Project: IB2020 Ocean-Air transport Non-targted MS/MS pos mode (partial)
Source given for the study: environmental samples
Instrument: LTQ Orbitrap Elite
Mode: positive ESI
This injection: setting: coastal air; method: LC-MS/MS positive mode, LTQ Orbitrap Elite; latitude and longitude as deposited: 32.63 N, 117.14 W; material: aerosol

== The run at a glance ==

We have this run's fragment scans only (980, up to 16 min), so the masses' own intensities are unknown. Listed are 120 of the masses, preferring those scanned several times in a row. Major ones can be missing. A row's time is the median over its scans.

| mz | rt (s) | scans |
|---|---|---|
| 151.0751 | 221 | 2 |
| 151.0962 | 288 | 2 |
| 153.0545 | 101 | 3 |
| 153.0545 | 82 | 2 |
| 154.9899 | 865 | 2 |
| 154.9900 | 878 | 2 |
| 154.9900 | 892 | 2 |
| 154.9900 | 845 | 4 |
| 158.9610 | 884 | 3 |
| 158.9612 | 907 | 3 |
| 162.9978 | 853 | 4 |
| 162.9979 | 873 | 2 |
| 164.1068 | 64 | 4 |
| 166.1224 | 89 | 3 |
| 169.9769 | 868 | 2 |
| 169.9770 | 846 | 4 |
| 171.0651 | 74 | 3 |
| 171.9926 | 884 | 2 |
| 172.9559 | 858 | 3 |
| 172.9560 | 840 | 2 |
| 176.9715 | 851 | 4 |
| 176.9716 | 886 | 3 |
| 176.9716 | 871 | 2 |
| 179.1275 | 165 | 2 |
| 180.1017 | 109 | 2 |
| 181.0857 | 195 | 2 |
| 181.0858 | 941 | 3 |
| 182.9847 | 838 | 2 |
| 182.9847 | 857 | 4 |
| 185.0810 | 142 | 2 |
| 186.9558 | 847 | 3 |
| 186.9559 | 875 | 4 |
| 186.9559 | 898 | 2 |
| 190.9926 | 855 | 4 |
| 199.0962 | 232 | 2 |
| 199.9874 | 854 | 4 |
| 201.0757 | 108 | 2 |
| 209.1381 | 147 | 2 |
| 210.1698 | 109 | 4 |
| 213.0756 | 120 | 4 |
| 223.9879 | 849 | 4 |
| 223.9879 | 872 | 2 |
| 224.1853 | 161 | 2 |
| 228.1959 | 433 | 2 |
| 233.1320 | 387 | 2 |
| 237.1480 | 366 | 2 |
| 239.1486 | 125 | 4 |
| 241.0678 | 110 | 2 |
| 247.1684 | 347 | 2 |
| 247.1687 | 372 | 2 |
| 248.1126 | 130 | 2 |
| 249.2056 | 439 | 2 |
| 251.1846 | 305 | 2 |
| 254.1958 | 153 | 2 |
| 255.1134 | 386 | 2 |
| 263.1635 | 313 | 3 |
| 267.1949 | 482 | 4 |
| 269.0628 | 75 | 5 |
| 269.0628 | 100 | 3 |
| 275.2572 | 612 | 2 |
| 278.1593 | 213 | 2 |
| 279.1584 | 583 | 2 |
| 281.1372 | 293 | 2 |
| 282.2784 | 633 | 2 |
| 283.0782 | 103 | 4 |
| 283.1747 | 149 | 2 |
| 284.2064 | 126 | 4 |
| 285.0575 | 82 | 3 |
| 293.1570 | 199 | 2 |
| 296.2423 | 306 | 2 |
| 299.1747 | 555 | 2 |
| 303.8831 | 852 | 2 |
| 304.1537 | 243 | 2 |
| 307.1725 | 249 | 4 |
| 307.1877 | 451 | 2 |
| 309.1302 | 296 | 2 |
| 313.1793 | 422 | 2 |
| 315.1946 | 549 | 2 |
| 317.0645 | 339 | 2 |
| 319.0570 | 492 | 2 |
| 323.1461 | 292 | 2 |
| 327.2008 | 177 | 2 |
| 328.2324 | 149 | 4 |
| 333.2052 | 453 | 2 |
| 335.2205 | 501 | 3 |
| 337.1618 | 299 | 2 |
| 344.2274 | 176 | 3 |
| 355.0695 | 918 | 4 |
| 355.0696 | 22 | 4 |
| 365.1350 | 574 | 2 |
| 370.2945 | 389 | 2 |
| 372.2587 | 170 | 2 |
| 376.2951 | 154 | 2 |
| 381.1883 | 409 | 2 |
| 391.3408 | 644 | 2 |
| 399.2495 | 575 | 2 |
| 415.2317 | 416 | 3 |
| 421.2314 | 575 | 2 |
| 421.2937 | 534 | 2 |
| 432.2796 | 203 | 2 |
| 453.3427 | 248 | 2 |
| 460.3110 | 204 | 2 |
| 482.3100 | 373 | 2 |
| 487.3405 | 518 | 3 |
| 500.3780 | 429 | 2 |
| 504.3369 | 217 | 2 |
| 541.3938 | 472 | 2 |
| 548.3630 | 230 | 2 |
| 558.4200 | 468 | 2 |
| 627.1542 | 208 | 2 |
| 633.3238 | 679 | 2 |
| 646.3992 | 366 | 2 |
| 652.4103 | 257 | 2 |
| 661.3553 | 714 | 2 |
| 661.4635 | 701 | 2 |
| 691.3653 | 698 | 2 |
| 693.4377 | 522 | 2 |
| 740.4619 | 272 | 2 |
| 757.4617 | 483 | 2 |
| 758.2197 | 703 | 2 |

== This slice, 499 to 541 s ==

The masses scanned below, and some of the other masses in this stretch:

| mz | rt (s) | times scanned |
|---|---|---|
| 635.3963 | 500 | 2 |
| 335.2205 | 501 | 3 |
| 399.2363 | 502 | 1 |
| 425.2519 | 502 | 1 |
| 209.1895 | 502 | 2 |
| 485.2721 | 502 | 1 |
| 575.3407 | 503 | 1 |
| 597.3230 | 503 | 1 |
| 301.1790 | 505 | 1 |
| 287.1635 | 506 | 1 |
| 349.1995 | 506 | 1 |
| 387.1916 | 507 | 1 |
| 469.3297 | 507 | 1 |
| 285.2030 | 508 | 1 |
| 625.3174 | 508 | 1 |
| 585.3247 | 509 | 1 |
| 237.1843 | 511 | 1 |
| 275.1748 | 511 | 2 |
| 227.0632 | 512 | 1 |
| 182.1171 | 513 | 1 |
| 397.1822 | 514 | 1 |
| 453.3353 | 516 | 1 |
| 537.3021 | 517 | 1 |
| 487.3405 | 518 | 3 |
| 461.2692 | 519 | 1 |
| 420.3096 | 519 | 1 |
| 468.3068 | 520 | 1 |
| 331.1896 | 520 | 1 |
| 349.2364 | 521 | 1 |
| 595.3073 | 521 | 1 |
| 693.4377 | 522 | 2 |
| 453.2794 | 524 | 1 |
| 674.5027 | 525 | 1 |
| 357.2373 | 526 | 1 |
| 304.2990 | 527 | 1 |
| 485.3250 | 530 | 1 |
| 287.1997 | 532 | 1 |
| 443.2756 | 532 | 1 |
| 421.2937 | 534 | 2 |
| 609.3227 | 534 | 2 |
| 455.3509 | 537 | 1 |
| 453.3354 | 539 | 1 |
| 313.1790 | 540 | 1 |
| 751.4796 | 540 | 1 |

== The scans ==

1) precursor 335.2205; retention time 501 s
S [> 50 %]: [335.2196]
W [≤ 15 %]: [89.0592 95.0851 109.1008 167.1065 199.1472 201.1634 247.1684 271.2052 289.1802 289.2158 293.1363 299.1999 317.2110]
The ion is C20H31O4+.
Fragment ions:
  335.2196 C20H31O4+ precursor
  317.2110 C20H29O3+ (H2O lost)
  299.1999 C20H27O2+ (2 H2O lost)
  289.2158 C19H29O2+ (CH2O2 lost)
  271.2052 C19H27O+ (CH2O2 + H2O lost)
  247.1684 C16H23O2+ (C4H8O2 lost)
  201.1634 C15H21+ (C5H10O4 lost)
  199.1472 C15H19+ (C5H12O4 lost)
  167.1065 C10H15O2+ (C10H16O2 lost)
  109.1008 C8H13+
  95.0851 C7H11+

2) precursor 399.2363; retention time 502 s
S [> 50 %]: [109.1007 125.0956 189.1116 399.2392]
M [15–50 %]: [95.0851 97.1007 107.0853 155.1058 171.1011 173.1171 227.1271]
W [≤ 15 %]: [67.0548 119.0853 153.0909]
Candidate ion formulas, none certain: C21H35O7+, score 0.77. Under C21H35O7+: assigned product ions: 227.1271 C12H19O4+, 189.1116 C9H17O4+, 173.1171 C9H17O3+, 171.1011 C9H15O3+, 155.1058 C9H15O2+, 153.0909 C9H13O2+, 125.0956 C8H13O+, 119.0853 C9H11+, 109.1007 C8H13+, 107.0853 C8H11+, 97.1007 C7H13+, 95.0851 C7H11+, 67.0548 C5H7+.

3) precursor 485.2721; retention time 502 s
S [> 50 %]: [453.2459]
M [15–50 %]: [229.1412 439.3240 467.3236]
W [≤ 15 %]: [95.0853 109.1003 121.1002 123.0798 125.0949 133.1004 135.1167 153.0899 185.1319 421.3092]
Neutral losses: CH4O to 453.2459. Small ions: 135.1167 C10H15+, 133.1004 C10H13+, 123.0798 C8H11O+, 121.1002 C9H13+, 109.1003 C8H13+, 95.0853 C7H11+.

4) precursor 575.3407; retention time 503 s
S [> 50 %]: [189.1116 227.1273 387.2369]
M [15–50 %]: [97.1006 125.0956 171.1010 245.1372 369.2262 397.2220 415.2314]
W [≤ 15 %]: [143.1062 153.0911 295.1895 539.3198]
Likely formula C29H50O11 ([M+H]+, ion C29H51O11+).
Fragment ions:
  539.3198 C29H47O9+ (2 H2O lost)
  415.2314 C21H35O8+ (C8H16O3 lost)
  397.2220 C21H33O7+ (C8H18O4 lost)
  387.2369 C20H35O7+ (C9H16O4 lost)
  369.2262 C20H33O6+
  295.1895 C17H27O4+
  245.1372 C12H21O5+
  227.1273 C12H19O4+
  189.1116 C9H17O4+
  171.1010 C9H15O3+
  153.0911 C9H13O2+
  143.1062 C8H15O2+
  125.0956 C8H13O+
  97.1006 C7H13+

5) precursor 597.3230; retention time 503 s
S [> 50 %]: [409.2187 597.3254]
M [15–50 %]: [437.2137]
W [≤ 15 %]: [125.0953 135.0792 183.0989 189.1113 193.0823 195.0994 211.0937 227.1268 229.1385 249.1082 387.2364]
Comes out with scan 4, and together they fit one molecule, C29H50O11, as [M+H]+ there and [M+Na]+ here. The ion is then C29H50NaO11+.
Fragment ions:
  597.3254 C29H50NaO11+ precursor
  437.2137 C21H34NaO8+ (C8H16O3 lost)
  409.2187 C20H34NaO7+ (C9H16O4 lost)
  387.2364 C20H35O7+
  249.1082 C12H18NaO4+
  227.1268 C12H19O4+
  211.0937 C9H16NaO4+
  189.1113 C9H17O4+
  183.0989 C8H16NaO3+
  125.0953 C8H13O+

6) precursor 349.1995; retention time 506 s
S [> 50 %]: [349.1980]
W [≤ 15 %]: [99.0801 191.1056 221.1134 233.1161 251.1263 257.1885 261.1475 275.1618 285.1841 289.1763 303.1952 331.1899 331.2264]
Likely formula C20H28O5 ([M+H]+, ion C20H29O5+).
Fragment ions:
  349.1980 C20H29O5+ precursor
  331.1899 C20H27O4+ (H2O lost)
  303.1952 C19H27O3+ (CH2O2 lost)
  285.1841 C19H25O2+ (CH2O2 + H2O lost)
  261.1475 C16H21O3+ (C4H8O2 lost)
  257.1885 C18H25O+ (C2H4O4 lost)
  251.1263 C14H19O4+ (C6H10O lost)
  233.1161 C14H17O3+ (C6H12O2 lost)
  191.1056 C12H15O2+ (C8H14O3 lost)
  99.0801 C6H11O+

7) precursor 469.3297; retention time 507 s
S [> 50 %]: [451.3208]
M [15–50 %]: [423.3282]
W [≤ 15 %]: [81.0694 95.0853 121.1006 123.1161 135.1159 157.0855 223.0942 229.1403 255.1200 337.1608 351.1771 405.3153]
The ion is C30H45O4+.
Fragment ions:
  451.3208 C30H43O3+ (H2O lost)
  405.3153 C29H41O+ (CH2O2 + H2O lost)
  157.0855 C8H13O3+
  135.1159 C10H15+
  123.1161 C9H15+
  121.1006 C9H13+
  95.0853 C7H11+
  81.0694 C6H9+

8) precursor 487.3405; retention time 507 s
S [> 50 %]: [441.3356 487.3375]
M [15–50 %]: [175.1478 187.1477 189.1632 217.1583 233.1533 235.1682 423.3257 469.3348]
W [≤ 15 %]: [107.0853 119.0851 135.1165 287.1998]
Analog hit: Hederagenin | CC1(C)CCC2(C(=O)O)CCC3(C)C(=CCC4C5(C)CCC(O)C(C)(CO)C5CCC43C)C2C1 | [M+H]+ | delta +13.9793 | +O -H2. 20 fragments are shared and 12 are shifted. That gives C30H46O5 ([M+H]+). Reads as CH2 oxidized to a carbonyl. The formula is firmer than the structure.
Fragment ions:
  487.3375 C30H47O5+ precursor
  441.3356 C29H45O3+ (CH2O2 lost)
  423.3257 C29H43O2+ (CH2O2 + H2O lost)
  235.1682 C15H23O2+
  233.1533 C15H21O2+
  217.1583 C15H21O+
  189.1632 C14H21+
  187.1477 C14H19+
  175.1478 C13H19+
  135.1165 C10H15+
  119.0851 C9H11+
  107.0853 C8H11+

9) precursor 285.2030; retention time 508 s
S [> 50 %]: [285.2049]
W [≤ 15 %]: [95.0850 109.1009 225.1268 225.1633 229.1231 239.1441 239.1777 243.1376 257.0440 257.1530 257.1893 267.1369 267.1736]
Not annotated.

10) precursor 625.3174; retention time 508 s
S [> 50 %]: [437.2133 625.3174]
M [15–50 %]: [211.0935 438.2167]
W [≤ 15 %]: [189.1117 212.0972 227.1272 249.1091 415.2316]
Tentative composition C30H50NaO12+.
Fragment ions:
  625.3174 C30H50NaO12+ precursor
  437.2133 C21H34NaO8+ (C9H16O4 lost)
  415.2316 C21H35O8+
  227.1272 C12H19O4+
  211.0935 C9H16NaO4+
  189.1117 C9H17O4+

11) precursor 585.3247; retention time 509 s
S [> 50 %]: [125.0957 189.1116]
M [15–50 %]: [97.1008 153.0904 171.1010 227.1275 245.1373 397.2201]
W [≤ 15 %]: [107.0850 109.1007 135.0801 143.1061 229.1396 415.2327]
Tentative composition C30H49O11+.
Fragment ions:
  415.2327 C21H35O8+ (C9H14O3 lost)
  397.2201 C21H33O7+ (C9H16O4 lost)
  245.1373 C12H21O5+
  227.1275 C12H19O4+
  189.1116 C9H17O4+
  171.1010 C9H15O3+
  153.0904 C9H13O2+
  143.1061 C8H15O2+
  135.0801 C9H11O+
  125.0957 C8H13O+
  109.1007 C8H13+
  107.0850 C8H11+
  97.1008 C7H13+

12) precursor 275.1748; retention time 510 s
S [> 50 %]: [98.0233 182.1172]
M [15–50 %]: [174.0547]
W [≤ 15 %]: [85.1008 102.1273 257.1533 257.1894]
Likely formula C16H22N2O2 ([M+H]+, ion C16H23N2O2+). Class: Benzene and substituted derivatives.
Fragment ions:
  182.1172 C10H16NO2+ (C6H7N lost)
  174.0547 C10H8NO2+ (C6H15N lost)
  102.1273 C6H16N+ (C10H7NO2 lost)
  98.0233 C4H4NO2+ (C12H19N lost)
  85.1008 C6H13+ (C10H10N2O2 lost)

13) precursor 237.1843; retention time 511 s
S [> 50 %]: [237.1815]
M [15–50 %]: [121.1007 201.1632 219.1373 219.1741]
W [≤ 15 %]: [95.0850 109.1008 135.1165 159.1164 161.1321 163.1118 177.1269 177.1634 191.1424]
Likely formula C15H24O2 ([M+H]+, ion C15H25O2+).
Fragment ions:
  237.1815 C15H25O2+ precursor
  219.1741 C15H23O+ (H2O lost)
  201.1632 C15H21+ (2 H2O lost)
  191.1424 C13H19O+ (C2H6O lost)
  177.1634 C13H21+ (C2H4O2 lost)
  177.1269 C12H17O+ (C3H8O lost)
  163.1118 C11H15O+ (C4H10O lost)
  161.1321 C12H17+ (C3H8O2 lost)
  159.1164 C12H15+
  135.1165 C10H15+ (C5H10O2 lost)
  121.1007 C9H13+ (C6H12O2 lost)
  109.1008 C8H13+ (C7H12O2 lost)
  95.0850 C7H11+ (C8H14O2 lost)

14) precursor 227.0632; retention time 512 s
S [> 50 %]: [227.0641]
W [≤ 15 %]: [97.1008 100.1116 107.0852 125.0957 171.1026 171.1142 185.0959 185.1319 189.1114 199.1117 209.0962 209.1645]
Unassigned.

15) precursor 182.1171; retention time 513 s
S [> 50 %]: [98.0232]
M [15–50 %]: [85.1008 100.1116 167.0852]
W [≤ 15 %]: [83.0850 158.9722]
Likely formula C10H15NO2 ([M+H]+, ion C10H16NO2+).
Fragment ions:
  100.1116 C6H14N+ (C4H2O2 lost)
  98.0232 C4H4NO2+ (C6H12 lost)
  85.1008 C6H13+ (C4H3NO2 lost)
  83.0850 C6H11+ (C4H5NO2 lost)

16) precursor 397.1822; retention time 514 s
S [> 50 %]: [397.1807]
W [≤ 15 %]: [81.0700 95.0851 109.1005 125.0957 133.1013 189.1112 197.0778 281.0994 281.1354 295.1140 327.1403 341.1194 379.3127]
Tentative composition C18H30NaO8+.
Fragment ions:
  397.1807 C18H30NaO8+ precursor
  341.1194 C14H22NaO8+ (C4H8 lost)
  327.1403 C14H24NaO7+ (C4H6O lost)
  295.1140 C13H20NaO6+ (C5H10O2 lost)
  281.1354 C13H22NaO5+ (C5H8O3 lost)
  281.0994 C12H18NaO6+ (C6H12O2 lost)
  197.0778 C8H14NaO4+
  189.1112 C9H17O4+
  133.1013 C10H13+
  125.0957 C8H13O+
  109.1005 C8H13+
  95.0851 C7H11+
  81.0700 C6H9+

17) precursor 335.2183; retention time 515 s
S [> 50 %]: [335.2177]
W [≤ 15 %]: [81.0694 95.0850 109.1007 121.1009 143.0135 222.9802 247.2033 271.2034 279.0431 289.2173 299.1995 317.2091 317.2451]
Tentative composition C18H32NaO4+.
Fragment ions:
  335.2177 C18H32NaO4+ precursor
  271.2034 C17H28NaO+ (CH2O2 + H2O lost)
  247.2033 C15H28NaO+ (C3H4O3 lost)
  121.1009 C9H13+
  109.1007 C8H13+
  95.0850 C7H11+
  81.0694 C6H9+

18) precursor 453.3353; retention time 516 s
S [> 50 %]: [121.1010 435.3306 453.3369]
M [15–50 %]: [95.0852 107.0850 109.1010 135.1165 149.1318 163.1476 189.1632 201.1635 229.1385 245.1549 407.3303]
The ion is C30H45O3+.
Fragment ions:
  453.3369 C30H45O3+ precursor
  407.3303 C29H43O+ (CH2O2 lost)
  201.1635 C15H21+
  189.1632 C14H21+
  163.1476 C12H19+
  149.1318 C11H17+
  135.1165 C10H15+
  121.1010 C9H13+
  109.1010 C8H13+
  107.0850 C8H11+
  95.0852 C7H11+

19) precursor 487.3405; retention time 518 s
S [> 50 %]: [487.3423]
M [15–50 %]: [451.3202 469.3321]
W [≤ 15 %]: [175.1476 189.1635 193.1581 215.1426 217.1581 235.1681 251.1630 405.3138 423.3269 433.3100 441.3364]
Likely formula C30H46O5 ([M+H]+, ion C30H47O5+). Class: Prenol lipids.
Fragment ions:
  487.3423 C30H47O5+ precursor
  451.3202 C30H43O3+ (2 H2O lost)
  441.3364 C29H45O3+ (CH2O2 lost)
  433.3100 C30H41O2+ (3 H2O lost)
  405.3138 C29H41O+
  251.1630 C15H23O3+
  235.1681 C15H23O2+
  217.1581 C15H21O+
  215.1426 C15H19O+
  193.1581 C13H21O+
  189.1635 C14H21+
  175.1476 C13H19+
Structure candidates for C30H46O5 [M+H]+, most likely first:
  CC1(C(=O)O)CCC2(C)CCC3(C)C(=CC(=O)C4C5(C)CC(O)C(O)C(C)(C)C5CCC43C)C2C1 0.06
  24-Hydroxyglycyrrhetic acid, CC1(C(=O)O)CCC2(C)CCC3(C)C(=CC(=O)C4C5(C)CCC(O)C(C)(CO)C5CCC43C)C2C1 0.04
  none of these 0.90

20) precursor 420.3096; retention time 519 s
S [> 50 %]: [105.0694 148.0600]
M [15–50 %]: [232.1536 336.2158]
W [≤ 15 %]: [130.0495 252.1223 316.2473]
Likely formula C25H41NO4 ([M+H]+, ion C25H42NO4+). Class: Carboxylic acids and derivatives.
Fragment ions:
  336.2158 C19H30NO4+ (C6H12 lost)
  316.2473 C17H34NO4+ (C8H8 lost)
  252.1223 C13H18NO4+ (C12H24 lost)
  232.1536 C11H22NO4+ (C14H20 lost)
  148.0600 C5H10NO4+
  130.0495 C5H8NO3+
  105.0694 C8H9+

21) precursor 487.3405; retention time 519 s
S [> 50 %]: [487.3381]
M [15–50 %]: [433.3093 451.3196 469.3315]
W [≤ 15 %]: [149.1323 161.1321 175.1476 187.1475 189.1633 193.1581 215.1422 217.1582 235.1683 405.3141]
Likely formula C30H46O5 ([M+H]+, ion C30H47O5+). Class: Prenol lipids.
Fragment ions:
  487.3381 C30H47O5+ precursor
  469.3315 C30H45O4+ (H2O lost)
  451.3196 C30H43O3+ (2 H2O lost)
  433.3093 C30H41O2+ (3 H2O lost)
  405.3141 C29H41O+
  235.1683 C15H23O2+
  217.1582 C15H21O+
  215.1422 C15H19O+
  193.1581 C13H21O+
  189.1633 C14H21+
  187.1475 C14H19+
  175.1476 C13H19+
  161.1321 C12H17+
  149.1323 C11H17+

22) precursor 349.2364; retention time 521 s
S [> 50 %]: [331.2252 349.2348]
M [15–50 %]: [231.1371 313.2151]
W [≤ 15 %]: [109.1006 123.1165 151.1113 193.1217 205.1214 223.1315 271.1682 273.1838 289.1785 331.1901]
Tentatively Cannabiripsol, CCCCCc1cc(O)c2c(c1)OC(C)(C)C1CCC(C)(O)C(O)C21 or a related isomer (C21H32O4, [M+H]+).
Fragment ions:
  349.2348 C21H33O4+ precursor
  331.2252 C21H31O3+ (H2O lost)
  313.2151 C21H29O2+ (2 H2O lost)
  289.1785 C18H25O3+ (C3H8O lost)
  273.1838 C18H25O2+ (C3H8O2 lost)
  271.1682 C18H23O2+
  231.1371 C15H19O2+ (C6H14O2 lost)
  223.1315 C13H19O3+ (C8H14O lost)
  205.1214 C13H17O2+ (C8H16O2 lost)
  193.1217 C12H17O2+ (C9H16O2 lost)
  151.1113 C10H15O+ (C11H18O3 lost)
  123.1165 C9H15+
  109.1006 C8H13+
Structure candidates for C21H32O4 [M+H]+, most likely first:
  Cannabiripsol, CCCCCc1cc(O)c2c(c1)OC(C)(C)C1CCC(C)(O)C(O)C21 0.41
  none of these 0.59

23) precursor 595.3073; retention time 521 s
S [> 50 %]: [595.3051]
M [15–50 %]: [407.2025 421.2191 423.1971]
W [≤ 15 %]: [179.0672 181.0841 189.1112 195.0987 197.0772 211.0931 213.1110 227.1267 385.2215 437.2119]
Tentative composition C29H48NaO11+.
Fragment ions:
  595.3051 C29H48NaO11+ precursor
  437.2119 C21H34NaO8+ (C8H14O3 lost)
  423.1971 C20H32NaO8+ (C9H16O3 lost)
  421.2191 C21H34NaO7+ (C8H14O4 lost)
  407.2025 C20H32NaO7+ (C9H16O4 lost)
  385.2215 C20H33O7+
  227.1267 C12H19O4+
  213.1110 C11H17O4+
  211.0931 C9H16NaO4+
  197.0772 C8H14NaO4+
  195.0987 C9H16NaO3+
  189.1112 C9H17O4+
  179.0672 C8H12NaO3+

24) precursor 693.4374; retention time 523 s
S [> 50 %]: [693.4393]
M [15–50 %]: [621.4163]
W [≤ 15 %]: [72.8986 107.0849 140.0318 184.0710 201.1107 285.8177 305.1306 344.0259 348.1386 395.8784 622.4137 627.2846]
Likely formula C33H66O13 ([M+Na]+, ion C33H66NaO13+). Another ion of the same compound would help confirm this.
Fragment ions:
  693.4393 C33H66NaO13+ precursor
  621.4163 C30H62NaO11+ (C3H4O2 lost)
  201.1107 C10H17O4+
  107.0849 C8H11+

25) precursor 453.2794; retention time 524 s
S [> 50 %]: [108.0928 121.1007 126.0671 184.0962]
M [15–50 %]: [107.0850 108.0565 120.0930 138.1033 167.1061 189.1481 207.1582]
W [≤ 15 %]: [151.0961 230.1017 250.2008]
Neutral losses: C8H13NO5 to 250.2008. Small ions: 151.0961 C6H15O4+, 121.1007 C9H13+, 107.0850 C8H11+. Candidate ion formulas, none certain: C20H41N2O9+, score 0.24.

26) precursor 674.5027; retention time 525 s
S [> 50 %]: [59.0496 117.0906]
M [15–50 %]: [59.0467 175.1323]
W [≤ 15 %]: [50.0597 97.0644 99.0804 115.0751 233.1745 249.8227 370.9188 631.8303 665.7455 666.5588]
[M+NH4]+ of C33H68O12, probably PPG (11), CC(O)COC(C)COC(C)COC(C)COC(C)COC(C)COC(C)COC(C)COC(C)COC(C)COC(C)CO. Class: Organooxygen compounds.
Fragment ions:
  233.1745 C12H25O4+
  175.1323 C9H19O3+
  117.0906 C6H13O2+
  115.0751 C6H11O2+
  99.0804 C6H11O+
  97.0644 C6H9O+
  59.0496 C3H7O+
Structure candidates for C33H68O12 [M+NH4]+, most likely first:
  PPG (11), CC(O)COC(C)COC(C)COC(C)COC(C)COC(C)COC(C)COC(C)COC(C)COC(C)COC(C)CO 0.87
  none of these 0.13

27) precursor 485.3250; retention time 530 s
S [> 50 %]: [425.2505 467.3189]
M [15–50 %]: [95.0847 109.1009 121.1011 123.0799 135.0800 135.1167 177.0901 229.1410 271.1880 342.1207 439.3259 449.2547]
The ion is C30H45O5+.
Fragment ions:
  177.0901 C11H13O2+
  135.1167 C10H15+
  135.0800 C9H11O+
  123.0799 C8H11O+
  121.1011 C9H13+
  109.1009 C8H13+
  95.0847 C7H11+

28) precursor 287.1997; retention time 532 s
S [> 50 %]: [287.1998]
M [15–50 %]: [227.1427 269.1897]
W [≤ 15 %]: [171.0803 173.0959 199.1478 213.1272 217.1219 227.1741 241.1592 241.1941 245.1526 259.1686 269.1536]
The ion is C19H27O2+. A better scan would help confirm this.
Fragment ions:
  287.1998 C19H27O2+ precursor
  269.1897 C19H25O+ (H2O lost)
  259.1686 C17H23O2+ (C2H4 lost)
  245.1526 C16H21O2+ (C3H6 lost)
  241.1941 C18H25+ (CH2O2 lost)
  227.1427 C16H19O+ (C3H8O lost)
  217.1219 C14H17O2+ (C5H10 lost)
  213.1272 C15H17O+ (C4H10O lost)
  199.1478 C15H19+ (C4H8O2 lost)
  173.0959 C12H13O+ (C7H14O lost)
  171.0803 C12H11O+ (C7H16O lost)

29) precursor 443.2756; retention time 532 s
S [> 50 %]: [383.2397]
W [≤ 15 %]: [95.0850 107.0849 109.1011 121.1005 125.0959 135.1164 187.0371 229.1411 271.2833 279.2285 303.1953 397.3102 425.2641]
Small ions: 135.1164 C10H15+, 125.0959 C8H13O+, 121.1005 C9H13+, 109.1011 C8H13+, 107.0849 C8H11+, 95.0850 C7H11+.

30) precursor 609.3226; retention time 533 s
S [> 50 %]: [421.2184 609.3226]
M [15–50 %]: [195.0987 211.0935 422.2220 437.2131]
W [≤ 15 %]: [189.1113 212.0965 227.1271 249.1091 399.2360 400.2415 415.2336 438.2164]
No annotation.

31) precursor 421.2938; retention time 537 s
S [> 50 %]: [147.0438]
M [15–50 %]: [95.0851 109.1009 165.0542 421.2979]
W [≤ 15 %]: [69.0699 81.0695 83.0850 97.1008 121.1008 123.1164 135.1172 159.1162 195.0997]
Tentative composition C25H41O5+.
Fragment ions:
  421.2979 C25H41O5+ precursor
  165.0542 C9H9O3+
  159.1162 C12H15+
  147.0438 C9H7O2+
  135.1172 C10H15+
  123.1164 C9H15+
  121.1008 C9H13+
  109.1009 C8H13+
  97.1008 C7H13+
  95.0851 C7H11+
  83.0850 C6H11+
  81.0695 C6H9+
  69.0699 C5H9+

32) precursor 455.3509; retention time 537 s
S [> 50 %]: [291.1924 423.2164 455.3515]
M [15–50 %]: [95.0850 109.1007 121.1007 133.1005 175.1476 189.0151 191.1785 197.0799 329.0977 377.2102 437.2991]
Likely formula C30H46O3 ([M+H]+, ion C30H47O3+).
Fragment ions:
  455.3515 C30H47O3+ precursor
  191.1785 C14H23+
  175.1476 C13H19+
  133.1005 C10H13+
  121.1007 C9H13+
  109.1007 C8H13+
  95.0850 C7H11+

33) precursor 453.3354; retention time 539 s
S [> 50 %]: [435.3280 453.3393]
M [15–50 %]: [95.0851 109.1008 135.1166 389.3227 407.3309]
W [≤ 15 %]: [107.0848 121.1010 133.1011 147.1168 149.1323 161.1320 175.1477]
Neutral losses: CH2O2 to 407.3309. Small ions: 161.1320 C12H17+, 149.1323 C11H17+, 147.1168 C11H15+, 135.1166 C10H15+, 133.1011 C10H13+, 121.1010 C9H13+, 109.1008 C8H13+, 107.0848 C8H11+, 95.0851 C7H11+.

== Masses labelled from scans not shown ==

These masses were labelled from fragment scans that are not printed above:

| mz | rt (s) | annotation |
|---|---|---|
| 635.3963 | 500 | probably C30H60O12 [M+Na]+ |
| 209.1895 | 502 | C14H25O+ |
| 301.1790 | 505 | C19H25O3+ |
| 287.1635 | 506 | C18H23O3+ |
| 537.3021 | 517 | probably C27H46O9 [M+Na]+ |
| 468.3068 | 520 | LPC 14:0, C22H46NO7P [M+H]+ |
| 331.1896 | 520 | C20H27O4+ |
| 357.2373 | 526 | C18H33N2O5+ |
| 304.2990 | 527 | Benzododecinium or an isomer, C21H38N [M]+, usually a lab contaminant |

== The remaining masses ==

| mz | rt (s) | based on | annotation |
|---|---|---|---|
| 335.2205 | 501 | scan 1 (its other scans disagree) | C20H31O4+ |
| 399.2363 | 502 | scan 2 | unlabelled |
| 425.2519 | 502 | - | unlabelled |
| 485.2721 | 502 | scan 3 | unlabelled |
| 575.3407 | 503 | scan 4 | probably C29H50O11 [M+H]+ |
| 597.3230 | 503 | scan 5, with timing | probably [M+Na]+ of the molecule that gives 575.3407 (C29H50O11) |
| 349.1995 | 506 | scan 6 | probably C20H28O5 [M+H]+ |
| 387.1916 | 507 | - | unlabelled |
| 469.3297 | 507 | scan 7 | C30H45O4+ |
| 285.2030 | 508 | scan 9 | unlabelled |
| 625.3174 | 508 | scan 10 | tentatively C30H50NaO12+ |
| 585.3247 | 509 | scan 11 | tentatively C30H49O11+ |
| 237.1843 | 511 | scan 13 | probably C15H24O2 [M+H]+ |
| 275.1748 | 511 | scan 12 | probably C16H22N2O2 [M+H]+ |
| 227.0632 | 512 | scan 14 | unlabelled |
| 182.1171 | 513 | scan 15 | probably C10H15NO2 [M+H]+ |
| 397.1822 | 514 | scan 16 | tentatively C18H30NaO8+ |
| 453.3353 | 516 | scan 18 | C30H45O3+ |
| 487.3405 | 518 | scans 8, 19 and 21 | probably C30H46O5 [M+H]+ |
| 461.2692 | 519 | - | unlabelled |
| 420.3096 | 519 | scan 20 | probably C25H41NO4 [M+H]+ |
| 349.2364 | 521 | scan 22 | tentatively Cannabiripsol or an isomer, C21H32O4 [M+H]+ |
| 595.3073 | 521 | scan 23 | tentatively C29H48NaO11+ |
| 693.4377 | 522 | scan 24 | probably C33H66O13 [M+Na]+ |
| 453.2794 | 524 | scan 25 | unlabelled |
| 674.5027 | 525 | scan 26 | likely PPG (11), C33H68O12 [M+NH4]+, usually a lab contaminant |
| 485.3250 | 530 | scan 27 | C30H45O5+ |
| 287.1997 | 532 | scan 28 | probably C19H27O2+ |
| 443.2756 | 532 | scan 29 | unlabelled |
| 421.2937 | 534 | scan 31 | tentatively C25H41O5+ |
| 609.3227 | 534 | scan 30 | unlabelled |
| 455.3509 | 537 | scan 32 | probably C30H46O3 [M+H]+ |
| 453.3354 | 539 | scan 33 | unlabelled |
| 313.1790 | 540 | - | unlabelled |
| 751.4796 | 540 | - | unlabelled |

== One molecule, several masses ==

- At 503 s, 2 masses probably come from one molecule, C29H50O11: 575.3407 [M+H]+ and 597.3230 [M+Na]+.